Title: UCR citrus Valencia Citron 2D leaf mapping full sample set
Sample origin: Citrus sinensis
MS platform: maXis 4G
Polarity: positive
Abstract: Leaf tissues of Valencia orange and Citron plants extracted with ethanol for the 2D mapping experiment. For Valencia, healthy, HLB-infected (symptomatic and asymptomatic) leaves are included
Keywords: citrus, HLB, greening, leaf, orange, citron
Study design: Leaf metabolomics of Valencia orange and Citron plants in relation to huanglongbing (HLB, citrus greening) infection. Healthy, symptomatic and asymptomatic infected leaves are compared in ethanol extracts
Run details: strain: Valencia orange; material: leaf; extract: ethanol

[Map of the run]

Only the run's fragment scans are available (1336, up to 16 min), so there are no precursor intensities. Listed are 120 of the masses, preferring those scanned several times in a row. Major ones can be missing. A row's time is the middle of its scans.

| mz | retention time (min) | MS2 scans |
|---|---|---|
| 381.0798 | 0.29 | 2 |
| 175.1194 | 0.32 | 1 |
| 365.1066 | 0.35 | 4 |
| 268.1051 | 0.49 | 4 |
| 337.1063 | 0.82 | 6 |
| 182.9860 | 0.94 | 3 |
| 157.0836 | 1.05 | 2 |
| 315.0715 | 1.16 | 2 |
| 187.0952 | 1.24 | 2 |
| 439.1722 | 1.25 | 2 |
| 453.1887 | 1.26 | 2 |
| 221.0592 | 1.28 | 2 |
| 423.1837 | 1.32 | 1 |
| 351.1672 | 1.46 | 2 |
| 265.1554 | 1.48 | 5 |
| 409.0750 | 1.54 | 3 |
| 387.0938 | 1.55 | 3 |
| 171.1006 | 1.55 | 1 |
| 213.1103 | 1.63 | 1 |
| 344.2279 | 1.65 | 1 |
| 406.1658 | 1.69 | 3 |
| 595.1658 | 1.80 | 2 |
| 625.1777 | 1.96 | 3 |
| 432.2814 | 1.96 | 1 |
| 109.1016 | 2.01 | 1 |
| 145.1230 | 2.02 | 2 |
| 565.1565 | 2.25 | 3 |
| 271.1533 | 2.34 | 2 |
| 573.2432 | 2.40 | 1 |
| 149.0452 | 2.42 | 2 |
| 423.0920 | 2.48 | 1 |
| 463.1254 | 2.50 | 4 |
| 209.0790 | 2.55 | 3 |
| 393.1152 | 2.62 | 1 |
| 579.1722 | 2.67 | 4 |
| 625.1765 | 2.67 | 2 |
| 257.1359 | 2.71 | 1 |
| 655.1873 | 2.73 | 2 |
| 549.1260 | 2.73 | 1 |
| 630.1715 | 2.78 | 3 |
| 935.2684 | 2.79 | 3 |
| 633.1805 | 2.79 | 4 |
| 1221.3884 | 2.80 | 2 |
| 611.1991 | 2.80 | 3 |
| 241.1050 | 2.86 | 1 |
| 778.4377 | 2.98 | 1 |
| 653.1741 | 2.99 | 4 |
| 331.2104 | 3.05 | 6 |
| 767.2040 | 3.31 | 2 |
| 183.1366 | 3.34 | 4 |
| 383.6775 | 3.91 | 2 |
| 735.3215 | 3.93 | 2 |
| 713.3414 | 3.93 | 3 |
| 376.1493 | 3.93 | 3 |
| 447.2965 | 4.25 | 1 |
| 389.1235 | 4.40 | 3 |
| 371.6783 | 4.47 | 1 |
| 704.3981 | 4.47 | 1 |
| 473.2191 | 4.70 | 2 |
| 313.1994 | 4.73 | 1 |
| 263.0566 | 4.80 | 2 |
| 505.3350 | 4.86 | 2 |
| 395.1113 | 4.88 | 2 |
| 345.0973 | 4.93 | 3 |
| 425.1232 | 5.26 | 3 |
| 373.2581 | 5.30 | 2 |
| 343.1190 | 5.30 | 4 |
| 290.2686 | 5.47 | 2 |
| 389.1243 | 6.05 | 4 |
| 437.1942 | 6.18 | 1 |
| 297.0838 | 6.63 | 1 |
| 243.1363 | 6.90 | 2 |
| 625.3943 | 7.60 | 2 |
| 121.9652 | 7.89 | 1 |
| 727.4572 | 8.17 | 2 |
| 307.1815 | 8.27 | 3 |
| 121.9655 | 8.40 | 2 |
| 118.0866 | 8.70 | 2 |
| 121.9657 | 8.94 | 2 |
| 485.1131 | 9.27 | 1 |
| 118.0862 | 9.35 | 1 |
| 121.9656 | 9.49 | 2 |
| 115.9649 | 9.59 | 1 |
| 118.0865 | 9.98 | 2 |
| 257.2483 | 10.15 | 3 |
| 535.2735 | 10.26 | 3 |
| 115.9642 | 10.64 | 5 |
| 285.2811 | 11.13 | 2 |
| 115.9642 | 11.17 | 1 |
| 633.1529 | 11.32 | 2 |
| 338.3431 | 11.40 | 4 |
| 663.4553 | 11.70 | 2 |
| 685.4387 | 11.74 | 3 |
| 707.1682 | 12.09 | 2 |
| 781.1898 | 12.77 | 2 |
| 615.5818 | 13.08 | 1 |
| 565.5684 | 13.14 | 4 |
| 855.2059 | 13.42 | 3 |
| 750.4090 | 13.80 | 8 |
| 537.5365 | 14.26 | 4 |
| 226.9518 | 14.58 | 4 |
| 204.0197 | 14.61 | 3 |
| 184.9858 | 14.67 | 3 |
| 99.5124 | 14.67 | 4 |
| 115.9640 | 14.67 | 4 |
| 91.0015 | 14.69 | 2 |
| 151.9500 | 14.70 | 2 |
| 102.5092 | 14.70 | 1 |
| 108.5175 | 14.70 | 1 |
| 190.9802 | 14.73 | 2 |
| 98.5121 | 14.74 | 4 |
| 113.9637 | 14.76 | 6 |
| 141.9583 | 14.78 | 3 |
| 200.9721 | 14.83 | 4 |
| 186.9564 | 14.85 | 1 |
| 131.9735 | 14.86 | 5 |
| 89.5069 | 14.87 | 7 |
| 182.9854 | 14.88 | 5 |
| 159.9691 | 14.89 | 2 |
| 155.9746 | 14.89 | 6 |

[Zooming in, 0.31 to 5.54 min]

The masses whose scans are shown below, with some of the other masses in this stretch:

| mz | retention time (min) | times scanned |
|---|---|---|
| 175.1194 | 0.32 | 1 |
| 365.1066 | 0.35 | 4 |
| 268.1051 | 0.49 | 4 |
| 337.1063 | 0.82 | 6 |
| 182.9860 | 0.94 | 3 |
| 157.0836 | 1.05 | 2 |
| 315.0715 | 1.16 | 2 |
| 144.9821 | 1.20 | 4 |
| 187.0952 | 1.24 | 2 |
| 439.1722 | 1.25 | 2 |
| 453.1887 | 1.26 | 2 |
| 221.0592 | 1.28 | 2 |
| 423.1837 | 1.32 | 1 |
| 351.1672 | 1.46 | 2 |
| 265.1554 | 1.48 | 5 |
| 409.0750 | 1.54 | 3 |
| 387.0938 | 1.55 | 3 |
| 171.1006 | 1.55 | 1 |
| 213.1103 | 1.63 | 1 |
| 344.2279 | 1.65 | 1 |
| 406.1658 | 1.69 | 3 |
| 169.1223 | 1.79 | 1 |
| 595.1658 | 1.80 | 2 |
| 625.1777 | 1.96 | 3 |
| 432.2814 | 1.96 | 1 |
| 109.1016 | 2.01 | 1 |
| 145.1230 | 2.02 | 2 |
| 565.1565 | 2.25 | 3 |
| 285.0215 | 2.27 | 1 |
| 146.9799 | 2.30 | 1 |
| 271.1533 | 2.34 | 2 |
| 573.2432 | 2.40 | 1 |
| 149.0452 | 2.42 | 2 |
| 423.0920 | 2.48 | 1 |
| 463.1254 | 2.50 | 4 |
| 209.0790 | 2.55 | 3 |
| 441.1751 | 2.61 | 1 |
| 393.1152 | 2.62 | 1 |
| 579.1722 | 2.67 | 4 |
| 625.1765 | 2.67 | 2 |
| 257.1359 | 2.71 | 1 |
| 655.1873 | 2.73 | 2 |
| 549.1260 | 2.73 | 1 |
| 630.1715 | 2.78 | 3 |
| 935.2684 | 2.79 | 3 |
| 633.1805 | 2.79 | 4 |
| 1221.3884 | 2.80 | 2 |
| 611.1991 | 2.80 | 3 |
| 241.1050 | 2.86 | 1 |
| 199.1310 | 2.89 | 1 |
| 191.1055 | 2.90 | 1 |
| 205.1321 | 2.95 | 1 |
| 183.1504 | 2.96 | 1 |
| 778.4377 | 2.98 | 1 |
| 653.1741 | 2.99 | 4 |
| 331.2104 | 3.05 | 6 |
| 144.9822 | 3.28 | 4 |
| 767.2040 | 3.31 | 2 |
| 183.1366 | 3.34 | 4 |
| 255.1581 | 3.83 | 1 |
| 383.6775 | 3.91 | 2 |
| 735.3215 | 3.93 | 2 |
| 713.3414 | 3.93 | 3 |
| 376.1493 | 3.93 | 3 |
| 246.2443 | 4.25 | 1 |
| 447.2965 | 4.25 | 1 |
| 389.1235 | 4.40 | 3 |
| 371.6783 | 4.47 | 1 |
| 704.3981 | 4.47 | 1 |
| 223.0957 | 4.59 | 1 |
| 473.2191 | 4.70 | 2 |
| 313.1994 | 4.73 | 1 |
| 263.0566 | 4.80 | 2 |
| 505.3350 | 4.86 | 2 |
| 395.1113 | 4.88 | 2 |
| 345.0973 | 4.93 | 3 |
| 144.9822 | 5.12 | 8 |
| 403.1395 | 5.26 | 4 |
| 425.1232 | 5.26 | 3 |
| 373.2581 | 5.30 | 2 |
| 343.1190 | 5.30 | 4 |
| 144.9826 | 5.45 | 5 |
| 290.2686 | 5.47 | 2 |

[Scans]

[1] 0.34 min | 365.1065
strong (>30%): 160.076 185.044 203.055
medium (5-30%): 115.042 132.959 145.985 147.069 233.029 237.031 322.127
Precursor loses C6H10O5 to 203.055, C6H12O6 to 185.044. Formula: undetermined. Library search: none.

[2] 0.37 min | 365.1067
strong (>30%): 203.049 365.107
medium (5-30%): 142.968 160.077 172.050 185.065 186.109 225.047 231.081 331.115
Ion formula probably C12H22NaO11+. A better scan would help confirm this.

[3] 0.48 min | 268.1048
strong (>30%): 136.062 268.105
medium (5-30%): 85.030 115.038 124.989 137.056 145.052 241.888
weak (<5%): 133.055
Likely formula C10H13N5O4 ([M+H]+, ion C10H14N5O4+). Estimated probability 0.82.
Peaks:
  m/z 115.038 C5H7O3+
  m/z 136.062 C5H6N5+
  m/z 137.056 C3H9N2O4+
  m/z 268.105 precursor
Candidates for C10H13N5O4 [M+H]+, with the chance of each:
  0.36 Adenosine, Nc1ncnc2c1ncn2C1OC(CO)C(O)C1O
  0.05 2-(hydroxymethyl)-5-(2-imino-1H-purin-9-yl)oxolane-3,4-diol, N=c1nc2c(c[nH]1)ncn2C1OC(CO)C(O)C1O
  0.59 something else

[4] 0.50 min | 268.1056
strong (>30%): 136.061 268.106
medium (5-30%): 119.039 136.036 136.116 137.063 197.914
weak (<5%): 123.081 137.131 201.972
Formula: undetermined. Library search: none.

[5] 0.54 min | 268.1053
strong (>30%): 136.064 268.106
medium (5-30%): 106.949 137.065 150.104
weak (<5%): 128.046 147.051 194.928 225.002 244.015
Tentatively Adenosine, Nc1ncnc2c1ncn2C1OC(CO)C(O)C1O or a related isomer (C10H13N5O4, [M+H]+). Estimated probability 0.66.
Candidates for C10H13N5O4 [M+H]+, with the chance of each:
  0.33 Adenosine, Nc1ncnc2c1ncn2C1OC(CO)C(O)C1O
  0.06 2-(6-aminopurin-9-yl)-5-methoxyoxolane-3,4-diol, COC1OC(n2cnc3c(N)ncnc32)C(O)C1O
  0.61 something else

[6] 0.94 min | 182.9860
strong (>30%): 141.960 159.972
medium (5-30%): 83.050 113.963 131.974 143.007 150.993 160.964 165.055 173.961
Reads as inorganic or metal-containing ion. Estimated probability 0.80.

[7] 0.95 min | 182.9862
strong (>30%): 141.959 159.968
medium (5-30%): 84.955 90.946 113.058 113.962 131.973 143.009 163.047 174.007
Reads as inorganic or metal-containing ion. A better scan would help confirm this. Estimated probability 0.78.

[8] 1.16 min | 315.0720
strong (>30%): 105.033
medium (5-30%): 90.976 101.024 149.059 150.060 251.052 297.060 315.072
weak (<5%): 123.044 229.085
Tentatively 2-benzoyloxy-3,4,5-trihydroxyhexanedioic acid, O=C(OC(C(=O)O)C(O)C(O)C(O)C(=O)O)c1ccccc1 (C13H14O9, [M+H]+). Estimated probability 0.63.
Peaks:
  m/z 101.024 C4H5O3+
  m/z 105.033 C7H5O+
  m/z 123.044 C7H7O2+
  m/z 149.059 C9H9O2+
  m/z 297.060 C13H13O8+
  m/z 315.072 precursor
Candidates for C13H14O9 [M+H]+, with the chance of each:
  0.63 2-benzoyloxy-3,4,5-trihydroxyhexanedioic acid, O=C(OC(C(=O)O)C(O)C(O)C(O)C(=O)O)c1ccccc1
  0.37 something else

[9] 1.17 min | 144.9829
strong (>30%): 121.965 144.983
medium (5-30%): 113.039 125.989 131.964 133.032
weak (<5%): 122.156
Ion formula probably C5H2N2NaS+. Much of the strong signal is not assigned to this ion.

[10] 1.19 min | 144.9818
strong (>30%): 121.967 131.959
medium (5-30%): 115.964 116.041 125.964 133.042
Reads as inorganic or metal-containing ion. Estimated probability 0.80.

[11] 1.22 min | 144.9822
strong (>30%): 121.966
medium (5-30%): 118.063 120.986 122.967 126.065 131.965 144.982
Reads as inorganic or metal-containing ion. Estimated probability 0.80.

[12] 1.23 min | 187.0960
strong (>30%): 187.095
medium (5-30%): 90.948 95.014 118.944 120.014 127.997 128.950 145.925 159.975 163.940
Ion formula probably C9H15O4+. The call may need more than this one scan.

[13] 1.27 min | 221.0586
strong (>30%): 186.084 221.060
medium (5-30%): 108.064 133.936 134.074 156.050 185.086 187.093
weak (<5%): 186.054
Ion formula C10H10ClN4+; adduct and structure open. A better scan would help confirm this.

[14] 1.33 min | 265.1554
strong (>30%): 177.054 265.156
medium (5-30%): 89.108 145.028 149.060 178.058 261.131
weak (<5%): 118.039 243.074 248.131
[M+H]+ of C14H20N2O3; probably Feruloylputrescine, COc1cc(C=CC(=O)NCCCCN)ccc1O or a near isomer. A better scan would help confirm this. Estimated probability 0.71.
Peaks:
  m/z 89.108 C4H13N2+
  m/z 145.028 C9H5O2+
  m/z 149.060 C9H9O2+
  m/z 177.054 C10H9O3+
  m/z 265.156 precursor
Candidates for C14H20N2O3 [M+H]+, with the chance of each:
  0.42 Feruloylputrescine, COc1cc(C=CC(=O)NCCCCN)ccc1O
  0.16 COc1ccc(C=CC(=O)NCCCCN)cc1O
  0.42 something else

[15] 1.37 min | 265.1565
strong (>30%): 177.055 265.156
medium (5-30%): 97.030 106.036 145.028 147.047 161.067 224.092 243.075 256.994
Ion formula C14H21N2O3+; adduct and structure open. A better scan would help confirm this.

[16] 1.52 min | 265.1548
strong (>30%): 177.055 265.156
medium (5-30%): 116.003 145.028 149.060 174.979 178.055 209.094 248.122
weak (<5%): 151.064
Tentatively Feruloylputrescine, COc1cc(C=CC(=O)NCCCCN)ccc1O (C14H20N2O3, [M+H]+). Estimated probability 0.51. Likely class: Cinnamic acids and derivatives.
Peaks:
  m/z 145.028 C9H5O2+
  m/z 149.060 C9H9O2+
  m/z 177.055 C10H9O3+
  m/z 265.156 precursor
Candidates for C14H20N2O3 [M+H]+, with the chance of each:
  0.51 Feruloylputrescine, COc1cc(C=CC(=O)NCCCCN)ccc1O
  0.49 something else

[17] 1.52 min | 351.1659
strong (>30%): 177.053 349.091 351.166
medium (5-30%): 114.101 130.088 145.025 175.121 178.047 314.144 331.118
Likely formula C16H22N4O5 ([M+H]+, ion C16H23N4O5+). A better scan would help confirm this. Estimated probability 0.88.
Peaks:
  m/z 114.101 C5H12N3+
  m/z 145.025 C4H5N2O4+
  m/z 351.166 precursor
Candidates for C16H22N4O5 [M+H]+, with the chance of each:
  0.12 COc1cc(C=CC(=O)NC(CCCNC(=N)N)C(=O)O)ccc1O (in silico)
  0.88 something else

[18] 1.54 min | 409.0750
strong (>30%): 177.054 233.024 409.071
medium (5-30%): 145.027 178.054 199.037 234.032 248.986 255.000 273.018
Tentatively O-Feruloylgalactaric acid, COc1cc(C=CC(=O)OC(C(=O)O)C(O)C(O)C(O)C(=O)O)ccc1O (C16H18O11, [M+Na]+). Estimated probability 0.65.
Peaks:
  m/z 145.027 C7H6NaO2+
  m/z 177.054 C10H9O3+
  m/z 255.000 C6H7O11+
  m/z 409.071 precursor
Candidates for C16H18O11 [M+Na]+, with the chance of each:
  0.65 O-Feruloylgalactaric acid, COc1cc(C=CC(=O)OC(C(=O)O)C(O)C(O)C(O)C(=O)O)ccc1O
  0.35 something else

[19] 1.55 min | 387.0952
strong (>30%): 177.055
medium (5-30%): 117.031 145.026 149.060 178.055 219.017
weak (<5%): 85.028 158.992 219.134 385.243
Elutes with scan 18, and together they fit one molecule, C16H18O11, as [M+Na]+ there and [M+H]+ here. [M+H]+ of C16H18O11, probably O-Feruloylgalactaric acid, COc1cc(C=CC(=O)OC(C(=O)O)C(O)C(O)C(O)C(=O)O)ccc1O. This ion alone may not settle the call. Estimated probability 0.73.
Peaks:
  m/z 85.028 C4H5O2+
  m/z 149.060 C9H9O2+ (*C=Cc1ccc(O)c(OC)c1)
  m/z 158.992 C5H3O6+
  m/z 177.055 C10H9O3+ feruloyl acylium

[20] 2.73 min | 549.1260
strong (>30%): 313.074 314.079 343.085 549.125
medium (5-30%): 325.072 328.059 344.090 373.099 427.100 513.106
Ion formula probably C25H25O14+. Estimated probability 0.52.
Peaks:
  m/z 313.074 C10H17O11+
  m/z 325.072 C18H13O6+
  m/z 427.100 C22H19O9+
  m/z 513.106 C25H21O12+
  m/z 549.125 precursor

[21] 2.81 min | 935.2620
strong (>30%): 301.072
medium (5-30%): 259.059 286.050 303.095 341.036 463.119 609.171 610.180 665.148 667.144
Ion formula probably C39H51O26+. Estimated probability 0.56.
Peaks:
  m/z 259.059 C14H11O5+
  m/z 301.072 C16H13O6+
  m/z 609.171 C17H37O23+

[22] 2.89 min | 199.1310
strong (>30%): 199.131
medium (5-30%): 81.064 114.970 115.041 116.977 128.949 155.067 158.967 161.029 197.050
Ion formula probably C11H19O3+. The call may need more than this one scan.

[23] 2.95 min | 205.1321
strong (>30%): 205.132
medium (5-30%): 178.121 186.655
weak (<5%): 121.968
Ion formula C10H18N2NaO+; adduct and structure open. A better scan would help confirm this. Estimated probability 0.92.
Peaks:
  m/z 178.121 C9H17NNaO+
  m/z 205.132 precursor

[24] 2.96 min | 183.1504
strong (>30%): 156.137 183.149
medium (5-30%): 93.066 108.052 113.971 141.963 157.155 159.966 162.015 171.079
Likely formula C10H18N2O ([M+H]+, ion C10H19N2O+). A better scan would help confirm this. Estimated probability 0.91.
Peaks:
  m/z 156.137 C9H18NO+
  m/z 183.149 precursor

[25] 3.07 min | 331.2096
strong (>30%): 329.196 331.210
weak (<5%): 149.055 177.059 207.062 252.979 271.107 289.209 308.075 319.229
Ion formula C15H32NaO6+; adduct and structure open. This ion alone may not settle the call.

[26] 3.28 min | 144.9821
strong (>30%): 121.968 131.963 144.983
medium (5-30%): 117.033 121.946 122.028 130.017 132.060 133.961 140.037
Ion formula probably C5H2N2NaS+. A better scan would help confirm this. Much of the strong signal is not assigned to this ion.

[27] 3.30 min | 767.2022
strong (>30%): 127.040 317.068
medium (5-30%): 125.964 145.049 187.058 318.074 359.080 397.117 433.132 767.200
Likely formula C34H38O20 ([M+H]+, ion C34H39O20+).

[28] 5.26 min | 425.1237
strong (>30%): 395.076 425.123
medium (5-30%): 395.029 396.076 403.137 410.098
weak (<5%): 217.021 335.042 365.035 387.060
Likely formula C21H22O8 ([M+Na]+, ion C21H22NaO8+). Estimated probability 0.78. Likely class: Flavonoids. A better scan would help confirm this.
Peaks:
  m/z 395.076 C19H16NaO8+
  m/z 425.123 precursor

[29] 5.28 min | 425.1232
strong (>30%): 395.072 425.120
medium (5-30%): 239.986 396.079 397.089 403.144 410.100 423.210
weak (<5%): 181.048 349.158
Tentatively Nobiletin, COc1ccc(-c2cc(=O)c3c(OC)c(OC)c(OC)c(OC)c3o2)cc1OC (C21H22O8, [M+Na]+). Estimated probability 0.67. Likely class: Flavonoids.
Peaks:
  m/z 395.072 C19H16NaO8+
  m/z 397.089 C19H18NaO8+
  m/z 425.120 precursor
Candidates for C21H22O8 [M+Na]+, with the chance of each:
  0.67 Nobiletin, COc1ccc(-c2cc(=O)c3c(OC)c(OC)c(OC)c(OC)c3o2)cc1OC
  0.33 something else

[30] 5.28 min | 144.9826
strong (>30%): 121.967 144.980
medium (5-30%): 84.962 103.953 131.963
Reads as chromium adduct ion (CrC2H7NO3+). Estimated probability 0.86.

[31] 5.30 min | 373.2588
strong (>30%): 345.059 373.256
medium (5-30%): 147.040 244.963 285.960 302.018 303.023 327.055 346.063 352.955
Ion formula probably C18H38NaO6+. This ion alone may not settle the call.

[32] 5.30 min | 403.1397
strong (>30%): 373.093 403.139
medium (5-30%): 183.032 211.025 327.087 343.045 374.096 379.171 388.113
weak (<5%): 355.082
Appears at about the same time as scan 29, and together they fit one molecule, C21H22O8, as [M+Na]+ there and [M+H]+ here. Formula C21H22O8, ion [M+H]+. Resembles Nobiletin (COc1ccc(-c2cc(=O)c3c(OC)c(OC)c(OC)c(OC)c3o2)cc1OC) but not peak for peak; possibly an isomer. Belongs to Flavonoids.
Peaks:
  m/z 327.087 C18H15O6+
  m/z 355.082 C19H15O7+
  m/z 373.093 C19H17O8+
  m/z 403.139 precursor

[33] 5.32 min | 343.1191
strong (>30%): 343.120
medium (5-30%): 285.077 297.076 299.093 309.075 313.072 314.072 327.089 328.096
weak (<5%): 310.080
Tentatively Scutellarein tetramethyl ether, COc1ccc(-c2cc(=O)c3c(OC)c(OC)c(OC)cc3o2)cc1 or a related isomer (C19H18O6, [M+H]+). A better scan would help confirm this. Estimated probability 0.50.
Peaks:
  m/z 285.077 C16H13O5+
  m/z 297.076 C17H13O5+
  m/z 309.075 C18H13O5+
  m/z 313.072 C17H13O6+
  m/z 343.120 precursor

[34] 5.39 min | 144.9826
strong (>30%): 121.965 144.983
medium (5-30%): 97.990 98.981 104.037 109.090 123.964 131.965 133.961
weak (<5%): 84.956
Reads as inorganic or metal-containing ion. Estimated probability 0.80.

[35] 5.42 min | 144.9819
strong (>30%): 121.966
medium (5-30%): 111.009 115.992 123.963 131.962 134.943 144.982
Reads as inorganic or metal-containing ion. Estimated probability 0.80.

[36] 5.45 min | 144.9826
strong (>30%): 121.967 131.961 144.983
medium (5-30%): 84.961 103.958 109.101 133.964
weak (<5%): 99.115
Reads as inorganic or metal-containing ion. Estimated probability 0.80.

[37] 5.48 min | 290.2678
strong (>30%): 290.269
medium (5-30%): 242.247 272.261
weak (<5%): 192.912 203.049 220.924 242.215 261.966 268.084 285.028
Ion formula probably C16H36NO3+. A better scan would help confirm this.

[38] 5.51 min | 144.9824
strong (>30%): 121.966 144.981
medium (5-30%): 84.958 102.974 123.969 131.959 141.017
Ion formula probably C5H2N2NaS+. A better scan would help confirm this. Much of the strong signal is not assigned to this ion.

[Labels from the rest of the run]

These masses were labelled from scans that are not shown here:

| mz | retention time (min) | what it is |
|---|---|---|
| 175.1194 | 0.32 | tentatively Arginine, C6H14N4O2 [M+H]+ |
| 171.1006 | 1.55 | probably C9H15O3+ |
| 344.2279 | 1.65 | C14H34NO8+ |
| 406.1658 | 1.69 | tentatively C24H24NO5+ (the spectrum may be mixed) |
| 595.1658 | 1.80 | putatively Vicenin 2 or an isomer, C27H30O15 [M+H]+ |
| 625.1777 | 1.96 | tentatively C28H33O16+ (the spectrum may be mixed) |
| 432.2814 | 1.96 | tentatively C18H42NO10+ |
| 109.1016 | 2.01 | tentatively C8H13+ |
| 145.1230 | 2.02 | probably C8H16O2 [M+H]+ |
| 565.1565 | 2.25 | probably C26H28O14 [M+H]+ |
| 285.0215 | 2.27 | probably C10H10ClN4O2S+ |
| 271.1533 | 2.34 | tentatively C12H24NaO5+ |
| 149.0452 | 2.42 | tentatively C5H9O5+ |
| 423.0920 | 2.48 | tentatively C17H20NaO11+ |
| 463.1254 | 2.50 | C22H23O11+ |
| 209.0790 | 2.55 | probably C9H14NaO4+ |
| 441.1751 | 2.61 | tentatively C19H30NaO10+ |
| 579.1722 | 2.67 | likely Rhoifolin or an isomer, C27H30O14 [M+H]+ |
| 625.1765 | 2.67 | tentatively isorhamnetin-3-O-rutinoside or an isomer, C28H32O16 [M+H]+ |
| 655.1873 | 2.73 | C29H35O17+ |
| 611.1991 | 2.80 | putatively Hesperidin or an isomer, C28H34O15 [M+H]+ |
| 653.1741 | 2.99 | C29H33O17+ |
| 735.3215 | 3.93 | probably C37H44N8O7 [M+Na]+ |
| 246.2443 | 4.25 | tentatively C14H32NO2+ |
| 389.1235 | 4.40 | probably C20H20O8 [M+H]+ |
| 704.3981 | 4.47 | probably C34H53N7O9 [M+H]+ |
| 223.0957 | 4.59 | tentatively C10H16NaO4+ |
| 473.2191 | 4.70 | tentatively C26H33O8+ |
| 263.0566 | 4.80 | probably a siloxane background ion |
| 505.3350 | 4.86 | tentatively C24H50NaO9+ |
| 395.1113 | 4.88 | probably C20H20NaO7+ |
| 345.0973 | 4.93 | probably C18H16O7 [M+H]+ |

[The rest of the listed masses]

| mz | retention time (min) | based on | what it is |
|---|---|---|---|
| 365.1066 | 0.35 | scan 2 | tentatively C12H22NaO11+ |
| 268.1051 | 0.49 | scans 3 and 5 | tentatively Adenosine or an isomer, C10H13N5O4 [M+H]+ |
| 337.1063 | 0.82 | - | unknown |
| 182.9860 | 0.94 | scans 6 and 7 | probably an inorganic or metal-containing ion |
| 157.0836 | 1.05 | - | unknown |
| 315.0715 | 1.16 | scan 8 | tentatively 2-benzoyloxy-3,4,5-trihydroxyhexanedioic acid, C13H14O9 [M+H]+ |
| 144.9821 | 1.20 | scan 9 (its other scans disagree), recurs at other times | tentatively C5H2N2NaS+ (the spectrum may be mixed) (perhaps background, or a peak's tail) |
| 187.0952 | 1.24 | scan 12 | tentatively C9H15O4+ |
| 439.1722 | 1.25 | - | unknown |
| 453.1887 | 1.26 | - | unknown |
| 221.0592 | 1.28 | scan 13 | probably C10H10ClN4+ |
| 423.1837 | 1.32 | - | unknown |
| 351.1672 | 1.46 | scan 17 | probably C16H22N4O5 [M+H]+ |
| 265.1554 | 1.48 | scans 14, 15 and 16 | likely Feruloylputrescine or an isomer, C14H20N2O3 [M+H]+ |
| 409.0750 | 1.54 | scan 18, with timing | probably [M+Na]+ of the molecule that gives 387.0938 (likely O-Feruloylgalactaric acid) |
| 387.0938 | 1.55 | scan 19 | likely O-Feruloylgalactaric acid, C16H18O11 [M+H]+ |
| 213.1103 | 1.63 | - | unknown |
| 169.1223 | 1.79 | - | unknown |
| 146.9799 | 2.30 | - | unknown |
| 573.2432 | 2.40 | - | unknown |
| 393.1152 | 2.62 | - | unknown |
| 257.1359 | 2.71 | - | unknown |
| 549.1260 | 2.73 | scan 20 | tentatively C25H25O14+ |
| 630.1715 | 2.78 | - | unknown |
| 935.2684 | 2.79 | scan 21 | tentatively C39H51O26+ |
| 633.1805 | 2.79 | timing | probably [M+Na]+ of the molecule that gives 611.1991 (putatively Hesperidin or an isomer) |
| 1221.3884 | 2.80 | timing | probably [2M+H]+ of the molecule that gives 611.1991 (putatively Hesperidin or an isomer) |
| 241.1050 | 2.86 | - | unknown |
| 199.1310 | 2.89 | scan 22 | tentatively C11H19O3+ |
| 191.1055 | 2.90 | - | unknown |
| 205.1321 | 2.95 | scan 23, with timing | probably [M+Na]+ of the molecule that gives 183.1504 (C10H18N2O) |
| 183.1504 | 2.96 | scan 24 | probably C10H18N2O [M+H]+ |
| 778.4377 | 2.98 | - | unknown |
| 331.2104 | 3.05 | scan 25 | probably C15H32NaO6+ |
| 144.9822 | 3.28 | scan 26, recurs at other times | tentatively C5H2N2NaS+ (the spectrum may be mixed) (perhaps background, or a peak's tail) |
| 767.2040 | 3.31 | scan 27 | probably C34H38O20 [M+H]+ |
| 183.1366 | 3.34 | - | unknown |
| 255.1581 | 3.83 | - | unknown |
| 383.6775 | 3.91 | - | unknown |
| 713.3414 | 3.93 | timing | probably [M+H]+ of the molecule that gives 735.3215 (C37H44N8O7) |
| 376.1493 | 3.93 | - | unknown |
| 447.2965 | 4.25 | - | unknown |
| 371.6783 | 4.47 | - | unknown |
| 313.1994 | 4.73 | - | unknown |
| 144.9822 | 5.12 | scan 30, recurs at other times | probably a chromium adduct ion (perhaps background, or a peak's tail) |
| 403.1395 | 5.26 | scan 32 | tentatively Nobiletin or an isomer, C21H22O8 [M+H]+ |
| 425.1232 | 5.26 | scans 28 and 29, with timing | probably [M+Na]+ of the molecule that gives 403.1395 (tentatively Nobiletin or an isomer) |
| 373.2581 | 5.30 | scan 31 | tentatively C18H38NaO6+ |
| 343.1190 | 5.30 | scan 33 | tentatively Scutellarein tetramethyl ether or an isomer, C19H18O6 [M+H]+ |
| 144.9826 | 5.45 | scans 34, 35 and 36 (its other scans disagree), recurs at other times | probably an inorganic or metal-containing ion (perhaps background, or a peak's tail) |
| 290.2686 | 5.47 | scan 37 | tentatively C16H36NO3+ |

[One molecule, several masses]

- At 1.55 min, 2 masses probably come from one molecule, likely O-Feruloylgalactaric acid (C16H18O11): 387.0938 [M+H]+ and 409.0750 [M+Na]+.
- At 2.80 min, 3 masses probably come from one molecule, putatively Hesperidin or an isomer (C28H34O15): 611.1991 [M+H]+, 633.1805 [M+Na]+ and 1221.3884 [2M+H]+.
- At 2.96 min, 2 masses probably come from one molecule, C10H18N2O: 183.1504 [M+H]+ and 205.1321 [M+Na]+.
- At 3.93 min, 2 masses probably come from one molecule, C37H44N8O7: 735.3215 [M+Na]+ and 713.3414 [M+H]+.
- At 5.26 min, 2 masses probably come from one molecule, tentatively Nobiletin or an isomer (C21H22O8): 403.1395 [M+H]+ and 425.1232 [M+Na]+.